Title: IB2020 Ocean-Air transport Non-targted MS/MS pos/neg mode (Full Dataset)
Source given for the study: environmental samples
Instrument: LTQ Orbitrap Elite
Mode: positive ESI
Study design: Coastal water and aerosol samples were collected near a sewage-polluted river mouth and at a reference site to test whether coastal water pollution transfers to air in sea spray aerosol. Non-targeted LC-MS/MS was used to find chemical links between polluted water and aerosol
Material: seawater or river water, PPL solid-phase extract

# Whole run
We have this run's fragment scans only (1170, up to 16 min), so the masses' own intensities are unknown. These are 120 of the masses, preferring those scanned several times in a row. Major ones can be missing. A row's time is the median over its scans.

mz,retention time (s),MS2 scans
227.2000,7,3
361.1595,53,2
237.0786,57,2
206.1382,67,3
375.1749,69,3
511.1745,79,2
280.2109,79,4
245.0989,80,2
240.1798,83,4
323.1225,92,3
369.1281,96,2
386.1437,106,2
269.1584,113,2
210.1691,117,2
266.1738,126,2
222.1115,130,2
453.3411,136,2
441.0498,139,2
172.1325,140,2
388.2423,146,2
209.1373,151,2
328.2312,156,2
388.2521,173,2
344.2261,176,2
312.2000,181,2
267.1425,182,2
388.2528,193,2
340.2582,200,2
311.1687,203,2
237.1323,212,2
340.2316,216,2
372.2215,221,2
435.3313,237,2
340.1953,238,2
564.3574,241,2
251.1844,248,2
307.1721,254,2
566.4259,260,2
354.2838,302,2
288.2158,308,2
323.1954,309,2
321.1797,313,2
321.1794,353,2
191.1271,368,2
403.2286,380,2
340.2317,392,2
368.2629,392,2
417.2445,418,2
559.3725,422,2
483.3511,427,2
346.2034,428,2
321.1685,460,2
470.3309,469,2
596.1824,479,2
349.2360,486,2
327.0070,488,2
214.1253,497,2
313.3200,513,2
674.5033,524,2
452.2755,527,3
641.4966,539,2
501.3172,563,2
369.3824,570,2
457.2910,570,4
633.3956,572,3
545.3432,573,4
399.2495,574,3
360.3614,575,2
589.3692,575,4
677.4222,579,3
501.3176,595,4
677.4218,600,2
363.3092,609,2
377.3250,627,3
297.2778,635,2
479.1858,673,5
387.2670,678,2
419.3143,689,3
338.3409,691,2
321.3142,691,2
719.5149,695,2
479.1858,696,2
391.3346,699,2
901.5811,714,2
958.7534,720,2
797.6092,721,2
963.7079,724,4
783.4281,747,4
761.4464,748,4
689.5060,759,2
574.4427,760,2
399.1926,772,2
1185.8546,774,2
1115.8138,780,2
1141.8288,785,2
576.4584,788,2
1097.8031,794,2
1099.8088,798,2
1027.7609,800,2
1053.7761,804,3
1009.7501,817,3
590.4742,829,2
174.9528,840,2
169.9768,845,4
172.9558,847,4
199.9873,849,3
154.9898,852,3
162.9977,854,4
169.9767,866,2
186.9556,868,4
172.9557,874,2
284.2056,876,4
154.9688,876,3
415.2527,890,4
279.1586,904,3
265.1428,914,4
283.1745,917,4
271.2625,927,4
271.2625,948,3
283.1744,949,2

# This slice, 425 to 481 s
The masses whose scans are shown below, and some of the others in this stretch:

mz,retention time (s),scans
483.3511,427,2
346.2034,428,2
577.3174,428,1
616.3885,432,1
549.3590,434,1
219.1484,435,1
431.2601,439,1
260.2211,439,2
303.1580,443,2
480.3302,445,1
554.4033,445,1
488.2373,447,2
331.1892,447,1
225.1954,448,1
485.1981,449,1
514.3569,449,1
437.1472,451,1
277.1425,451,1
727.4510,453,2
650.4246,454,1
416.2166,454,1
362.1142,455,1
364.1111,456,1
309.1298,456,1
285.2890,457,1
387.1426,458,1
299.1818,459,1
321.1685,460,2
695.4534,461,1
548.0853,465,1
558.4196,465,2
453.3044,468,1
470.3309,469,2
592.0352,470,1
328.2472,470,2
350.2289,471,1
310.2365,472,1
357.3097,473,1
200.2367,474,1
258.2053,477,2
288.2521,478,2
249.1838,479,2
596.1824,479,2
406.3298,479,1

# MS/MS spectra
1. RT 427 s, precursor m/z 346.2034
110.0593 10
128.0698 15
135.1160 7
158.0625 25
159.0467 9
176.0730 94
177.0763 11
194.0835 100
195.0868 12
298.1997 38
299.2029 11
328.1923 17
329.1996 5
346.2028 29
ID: Tentative composition C17H32NO4S+. Estimated probability 0.87.
Assigned peaks:
  110.0593 C6H8NO+
  128.0698 C6H10NO2+
  135.1160 C10H15+
  158.0625 C7H12NOS+
  159.0467 C7H11O2S+
  176.0730 C7H14NO2S+
  194.0835 C7H16NO3S+
  298.1997 C16H28NO4+ (loss of CH4S)
  328.1923 C17H30NO3S+ (loss of H2O)
  346.2028 C17H32NO4S+ (precursor)

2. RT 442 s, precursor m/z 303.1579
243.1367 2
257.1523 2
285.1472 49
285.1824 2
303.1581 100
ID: Likely formula C18H22O4 ([M+H]+, ion C18H23O4+). Estimated probability 0.75.
Ranked candidates for C18H22O4 [M+H]+:
  CC1(C)CCCC2(C)c3cc(O)c(C(=O)O)cc3C(=O)CC12 (in silico), p=0.05
  Compound3 from S.guyanensis, CC1(C)C(=O)CCC2(C)c3cc(O)c(C(=O)O)cc3CCC12, p=0.05
  CC1=C2C=C3CCC4C(C)(C)OC(=O)C4(C)C3CC2OC1=O, p=0.04
  CC1=CC2c3c(cc(C)c(C(=O)O)c3O)OC(C)(C)C2CC1, p=0.03
  other, p=0.83
Assigned peaks:
  243.1367 C16H19O2+ (loss of C2H4O2)
  257.1523 C17H21O2+ (loss of CH2O2)
  285.1472 C18H21O3+ (loss of H2O)
  303.1581 C18H23O4+ (precursor)

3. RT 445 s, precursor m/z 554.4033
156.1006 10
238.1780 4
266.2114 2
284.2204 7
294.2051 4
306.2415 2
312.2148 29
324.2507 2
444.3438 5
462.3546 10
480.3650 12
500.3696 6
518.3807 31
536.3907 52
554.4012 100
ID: Likely formula C31H55NO7 ([M+H]+, ion C31H56NO7+). Estimated probability 0.72.
Assigned peaks:
  156.1006 C8H14NO2+
  238.1780 C14H24NO2+
  284.2204 C16H30NO3+
  294.2051 C17H28NO3+
  312.2148 C17H30NO4+
  324.2507 C19H34NO3+
  444.3438 C28H46NO3+
  462.3546 C28H48NO4+ (loss of C3H8O3)
  480.3650 C28H50NO5+ (loss of C3H6O2)
  500.3696 C31H50NO4+ (loss of 3 H2O)
  518.3807 C31H52NO5+ (loss of 2 H2O)
  536.3907 C31H54NO6+ (loss of H2O)
  554.4012 C31H56NO7+ (precursor)

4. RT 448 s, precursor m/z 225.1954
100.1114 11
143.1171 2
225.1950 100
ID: C13H24N2O, seen as [M+H]+; assigned to Dicyclohexylurea, O=C(NC1CCCCC1)NC1CCCCC1. Estimated probability 0.94.
Ranked candidates for C13H24N2O [M+H]+:
  Dicyclohexylurea, O=C(NC1CCCCC1)NC1CCCCC1, p=0.94
  other, p=0.06
Assigned peaks:
  100.1114 C6H14N+ (*NC1CCCCC1)
  143.1171 C7H15N2O+ (*NC(=O)NC1CCCCC1)
  225.1950 C13H25N2O+ (precursor)

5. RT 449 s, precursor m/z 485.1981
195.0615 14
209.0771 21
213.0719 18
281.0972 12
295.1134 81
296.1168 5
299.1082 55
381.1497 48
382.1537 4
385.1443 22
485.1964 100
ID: Likely formula C21H34O11 ([M+Na]+, ion C21H34NaO11+). Estimated probability 0.99.
Ranked candidates for C21H34O11 [M+Na]+:
  COC(=O)CC(C)OC(=O)CC(C)OC(=O)CC(C)OC(=O)CC(C)OC(=O)CC(C)O (in silico), p=0.23
  other, p=0.77
Assigned peaks:
  195.0615 C8H12NaO4+
  209.0771 C9H14NaO4+
  213.0719 C8H14NaO5+
  281.0972 C12H18NaO6+
  295.1134 C13H20NaO6+
  299.1082 C12H20NaO7+
  381.1497 C17H26NaO8+
  385.1443 C16H26NaO9+
  485.1964 C21H34NaO11+ (precursor)

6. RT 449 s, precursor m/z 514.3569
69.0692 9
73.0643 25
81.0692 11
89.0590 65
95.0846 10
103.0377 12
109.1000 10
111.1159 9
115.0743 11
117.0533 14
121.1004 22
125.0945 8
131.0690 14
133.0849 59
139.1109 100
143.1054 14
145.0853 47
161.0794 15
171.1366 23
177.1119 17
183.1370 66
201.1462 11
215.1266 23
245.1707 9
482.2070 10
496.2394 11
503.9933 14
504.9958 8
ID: Tentative composition C24H52NO10+. Estimated probability 0.51.
Assigned peaks:
  69.0692 C5H9+
  73.0643 C4H9O+
  81.0692 C6H9+
  89.0590 C4H9O2+
  95.0846 C7H11+
  103.0377 C4H7O3+
  109.1000 C8H13+
  111.1159 C8H15+
  115.0743 C6H11O2+
  117.0533 C5H9O3+
  121.1004 C9H13+
  125.0945 C8H13O+
  131.0690 C6H11O3+
  133.0849 C6H13O3+
  139.1109 C9H15O+
  143.1054 C8H15O2+
  145.0853 C7H13O3+
  161.0794 C7H13O4+
  171.1366 C10H19O2+
  183.1370 C11H19O2+
  201.1462 C11H21O3+
  215.1266 C11H19O4+

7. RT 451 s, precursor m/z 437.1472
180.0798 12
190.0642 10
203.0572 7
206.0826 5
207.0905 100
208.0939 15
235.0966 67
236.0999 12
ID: Level 2: Losartan carboxylic acid | C22H21ClN6O2 | [M+H]+ | CCCCc1nc(Cl)c(C(=O)O)n1Cc1ccc(-c2ccccc2-c2nn[nH]n2)cc1.
Assigned peaks:
  180.0798 C13H10N+
  190.0642 C14H8N+
  203.0572 C8H12ClN2O2+ (*n1c(CCCC)nc(Cl)c1C(=O)O)
  207.0905 C14H11N2+
  235.0966 C14H11N4+ (*Cc1ccc(-c2ccccc2-c2nn[nH]n2)cc1)

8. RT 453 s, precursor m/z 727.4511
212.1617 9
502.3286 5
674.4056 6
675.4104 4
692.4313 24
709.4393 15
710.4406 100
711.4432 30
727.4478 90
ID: Tentative composition C41H63N2O9+. A better scan would help confirm this. Much of the strong signal is not assigned to this ion.

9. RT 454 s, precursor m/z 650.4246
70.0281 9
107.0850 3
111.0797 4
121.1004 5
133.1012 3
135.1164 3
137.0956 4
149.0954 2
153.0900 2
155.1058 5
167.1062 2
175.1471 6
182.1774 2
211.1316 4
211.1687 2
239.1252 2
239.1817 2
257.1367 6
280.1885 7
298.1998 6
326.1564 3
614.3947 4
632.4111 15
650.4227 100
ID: Tentative composition C36H60NO9+. Estimated probability 0.61.
Assigned peaks:
  70.0281 C3H4NO+
  107.0850 C8H11+
  111.0797 C7H11O+
  121.1004 C9H13+
  135.1164 C10H15+
  137.0956 C9H13O+
  149.0954 C10H13O+
  153.0900 C9H13O2+
  155.1058 C9H15O2+
  167.1062 C10H15O2+
  175.1471 C13H19+
  211.1316 C12H19O3+
  239.1252 C13H19O4+
  257.1367 C13H21O5+
  280.1885 C16H26NO3+
  298.1998 C16H28NO4+
  326.1564 C16H24NO6+
  632.4111 C36H58NO8+ (loss of H2O)
  650.4227 C36H60NO9+ (precursor)

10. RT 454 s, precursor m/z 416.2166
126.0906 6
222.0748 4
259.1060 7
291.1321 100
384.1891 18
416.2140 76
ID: Likely formula C22H29N3O5 ([M+H]+, ion C22H30N3O5+). Estimated probability 0.85.
Assigned peaks:
  126.0906 C7H12NO+
  222.0748 C11H12NO4+
  259.1060 C14H15N2O3+
  291.1321 C15H19N2O4+
  384.1891 C21H26N3O4+ (loss of CH4O)
  416.2140 C22H30N3O5+ (precursor)

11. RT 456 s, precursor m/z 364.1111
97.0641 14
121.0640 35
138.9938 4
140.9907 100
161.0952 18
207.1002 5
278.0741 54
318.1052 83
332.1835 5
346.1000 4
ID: Precursor loses CH2O2 to 318.1052. Formula candidates: C17H19FN3O3S+ 0.81. Top candidate: [M+H]+ of C17H18FN3O3S. Assuming C17H19FN3O3S+: assigned ions: 346.1000 C17H17FN3O2S+, 318.1052 C16H17FN3OS+, 278.0741 C13H13FN3OS+, 207.1002 C12H15O3+, 140.9907 C5H2FN2S+, 121.0640 C8H9O+, 97.0641 C6H9O+.

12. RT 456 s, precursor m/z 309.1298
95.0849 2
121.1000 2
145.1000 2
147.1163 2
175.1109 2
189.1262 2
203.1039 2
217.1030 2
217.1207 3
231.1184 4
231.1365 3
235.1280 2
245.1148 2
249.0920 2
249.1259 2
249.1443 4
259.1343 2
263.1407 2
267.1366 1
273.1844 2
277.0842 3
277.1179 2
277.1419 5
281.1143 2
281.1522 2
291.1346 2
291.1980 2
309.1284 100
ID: Reads as calcium adduct ion (CaC14H25N2OS+). Estimated probability 0.51.

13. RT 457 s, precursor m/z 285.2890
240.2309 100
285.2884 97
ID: [M+H]+ of C17H36N2O; a weak lead is N-[3-(Dimethylamino)propyl]dodecanamide, CCCCCCCCCCCC(=O)NCCCN(C)C or something close to it. Estimated probability 0.66.
Assigned peaks:
  240.2309 C15H30NO+ (loss of C2H7N)
  285.2884 C17H37N2O+ (precursor)

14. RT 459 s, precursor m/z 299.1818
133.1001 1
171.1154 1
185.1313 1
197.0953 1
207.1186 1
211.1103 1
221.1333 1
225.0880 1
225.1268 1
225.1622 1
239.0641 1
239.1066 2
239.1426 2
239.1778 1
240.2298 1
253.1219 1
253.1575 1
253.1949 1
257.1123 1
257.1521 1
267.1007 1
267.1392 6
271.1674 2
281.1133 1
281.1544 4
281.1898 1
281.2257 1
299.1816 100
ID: Reads as calcium adduct ion (CaC14H31N2S+). Estimated probability 0.62.

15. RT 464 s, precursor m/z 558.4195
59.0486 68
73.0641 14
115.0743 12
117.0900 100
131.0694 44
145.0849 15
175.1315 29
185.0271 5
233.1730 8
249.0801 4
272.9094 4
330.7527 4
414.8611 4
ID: C27H56O10, seen as [M+NH4]+; assigned to PPG (9), CC(O)COC(C)COC(C)COC(C)COC(C)COC(C)COC(C)COC(C)COC(C)CO. Estimated probability 0.91. Class: Organooxygen compounds.
Ranked candidates for C27H56O10 [M+NH4]+:
  PPG (9), CC(O)COC(C)COC(C)COC(C)COC(C)COC(C)COC(C)COC(C)COC(C)CO, p=0.91
  other, p=0.09
Assigned peaks:
  59.0486 C3H7O+
  73.0641 C4H9O+
  115.0743 C6H11O2+
  117.0900 C6H13O2+
  131.0694 C6H11O3+
  145.0849 C7H13O3+
  175.1315 C9H19O3+
  185.0271 C4H9O8+
  233.1730 C12H25O4+

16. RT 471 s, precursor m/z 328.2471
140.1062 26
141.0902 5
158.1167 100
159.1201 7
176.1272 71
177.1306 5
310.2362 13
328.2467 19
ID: [M+H]+ of C18H33NO4; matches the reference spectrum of C1CCCCCC(=O)NC(CC(C)C)C(O)CC(=O)OC(C)C1.
Assigned peaks:
  140.1062 C8H14NO+
  158.1167 C8H16NO2+
  176.1272 C8H18NO3+
  310.2362 C18H32NO3+ (loss of H2O)
  328.2467 C18H34NO4+ (precursor)

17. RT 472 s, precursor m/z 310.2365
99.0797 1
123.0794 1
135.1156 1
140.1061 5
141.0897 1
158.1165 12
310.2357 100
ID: Comes out with scan 16, and together they fit one molecule, C18H33NO4, as [M+H]+ there and [M+H-H2O]+ here. That would make the ion C18H32NO3+.
Assigned peaks:
  99.0797 C6H11O+
  123.0794 C8H11O+
  135.1156 C10H15+
  140.1061 C8H14NO+
  141.0897 C8H13O2+
  158.1165 C8H16NO2+
  310.2357 C18H32NO3+ (precursor)

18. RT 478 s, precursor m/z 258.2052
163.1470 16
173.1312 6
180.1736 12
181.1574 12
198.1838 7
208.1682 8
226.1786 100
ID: Likely formula C14H27NO3 ([M+H]+, ion C14H28NO3+). Estimated probability 0.98.
Ranked candidates for C14H27NO3 [M+H]+:
  COC(=O)CCCCCCCCCCCC(N)=O (in silico), p=0.08
  14-amino-14-oxotetradecanoic acid, NC(=O)CCCCCCCCCCCCC(=O)O (in silico), p=0.03
  other, p=0.89
Assigned peaks:
  163.1470 C12H19+
  173.1312 C13H17+
  180.1736 C12H22N+ (loss of C2H6O3)
  181.1574 C12H21O+ (loss of C2H7NO2)
  198.1838 C12H24NO+ (loss of C2H4O2)
  208.1682 C13H22NO+
  226.1786 C13H24NO2+ (loss of CH4O)

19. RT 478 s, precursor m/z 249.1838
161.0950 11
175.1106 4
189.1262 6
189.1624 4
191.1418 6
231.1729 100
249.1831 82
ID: Likely formula C16H24O2 ([M+H]+, ion C16H25O2+). Estimated probability 0.98.
Ranked candidates for C16H24O2 [M+H]+:
  CC1=C2CC3CC(CO)C(C)C2(CC1=O)C3(C)C, p=0.13
  CCCC1CCC2=C(CCC3(C)C2=CCC3O)O1, p=0.08
  CC1(C)CCCC2(C)C1=CC(=O)C1(C)OCCC21, p=0.04
  other, p=0.75
Assigned peaks:
  161.0950 C11H13O+ (loss of C5H12O)
  175.1106 C12H15O+ (loss of C4H10O)
  189.1262 C13H17O+ (loss of C3H8O)
  189.1624 C14H21+ (loss of C2H4O2)
  191.1418 C13H19O+ (loss of C3H6O)
  231.1729 C16H23O+ (loss of H2O)
  249.1831 C16H25O2+ (precursor)

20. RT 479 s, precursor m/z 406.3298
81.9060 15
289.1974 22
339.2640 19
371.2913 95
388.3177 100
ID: Likely formula C25H43NO3 ([M+H]+, ion C25H44NO3+). Estimated probability 0.79.
Ranked candidates:
  COC(=O)CCC(C)C1CCC2C3CCC4CC(N)CCC4(C)C3CC(O)C12C as [M+H]+ (in silico), p=0.10
  Desoxyscalarin, CC1(C)CCCC2(C)C1CCC1(C)C2CC(O)C2(C)C3C(=CCC12)COC3O as [M+NH4]+, p=0.04
  other, p=0.86
Assigned peaks:
  371.2913 C25H39O2+ (loss of H2O + NH3)
  388.3177 C25H42NO2+ (loss of H2O)

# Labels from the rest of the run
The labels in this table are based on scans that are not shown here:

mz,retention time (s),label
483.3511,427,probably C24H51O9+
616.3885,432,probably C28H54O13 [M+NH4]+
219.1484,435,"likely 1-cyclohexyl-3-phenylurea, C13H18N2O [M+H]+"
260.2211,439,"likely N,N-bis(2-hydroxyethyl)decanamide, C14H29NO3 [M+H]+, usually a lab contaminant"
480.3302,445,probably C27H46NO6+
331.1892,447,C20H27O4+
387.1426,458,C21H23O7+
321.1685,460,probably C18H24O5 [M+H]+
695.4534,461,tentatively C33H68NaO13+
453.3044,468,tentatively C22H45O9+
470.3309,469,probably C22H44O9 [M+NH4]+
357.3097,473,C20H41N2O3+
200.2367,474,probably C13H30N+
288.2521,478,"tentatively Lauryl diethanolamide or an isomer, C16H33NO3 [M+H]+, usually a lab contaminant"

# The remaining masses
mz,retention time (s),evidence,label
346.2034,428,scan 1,tentatively C17H32NO4S+
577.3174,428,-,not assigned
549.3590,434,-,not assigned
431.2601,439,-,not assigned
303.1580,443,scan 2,probably C18H22O4 [M+H]+
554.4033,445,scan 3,probably C31H55NO7 [M+H]+
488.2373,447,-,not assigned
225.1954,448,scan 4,"Dicyclohexylurea, C13H24N2O [M+H]+, usually a lab contaminant"
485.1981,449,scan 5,probably C21H34O11 [M+Na]+
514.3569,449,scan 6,tentatively C24H52NO10+
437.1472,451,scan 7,"putatively Losartan carboxylic acid, C22H21ClN6O2 [M+H]+"
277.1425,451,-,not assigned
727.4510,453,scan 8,tentatively C41H63N2O9+ (the spectrum may be mixed)
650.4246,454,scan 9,tentatively C36H60NO9+
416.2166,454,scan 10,probably C22H29N3O5 [M+H]+
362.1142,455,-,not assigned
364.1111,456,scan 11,not assigned
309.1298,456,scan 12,probably a calcium adduct ion
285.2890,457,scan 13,"tentatively N-[3-(Dimethylamino)propyl]dodecanamide or an isomer, C17H36N2O [M+H]+, usually a lab contaminant"
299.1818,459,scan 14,probably a calcium adduct ion
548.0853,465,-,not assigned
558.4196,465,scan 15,"PPG (9), C27H56O10 [M+NH4]+, usually a lab contaminant"
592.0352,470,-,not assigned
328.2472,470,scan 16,"putatively CC(C)CC1NC(=O)CCCCCCCC(C)OC(=O)CC1O, C18H33NO4 [M+H]+"
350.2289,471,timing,probably [M+Na]+ of the molecule that gives 328.2472 (putatively CC(C)CC1NC(=O)CCCCCCCC(C)OC(=O)CC1O)
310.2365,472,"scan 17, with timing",probably [M+H-H2O]+ of the molecule that gives 328.2472 (putatively CC(C)CC1NC(=O)CCCCCCCC(C)OC(=O)CC1O)
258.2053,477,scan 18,probably C14H27NO3 [M+H]+
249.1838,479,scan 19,probably C16H24O2 [M+H]+
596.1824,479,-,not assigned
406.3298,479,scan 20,probably C25H43NO3 [M+H]+

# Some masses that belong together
- At 470 s, 3 masses probably come from one molecule, putatively CC(C)CC1NC(=O)CCCCCCCC(C)OC(=O)CC1O (C18H33NO4): 328.2472 [M+H]+, 350.2289 [M+Na]+ and 310.2365 [M+H-H2O]+.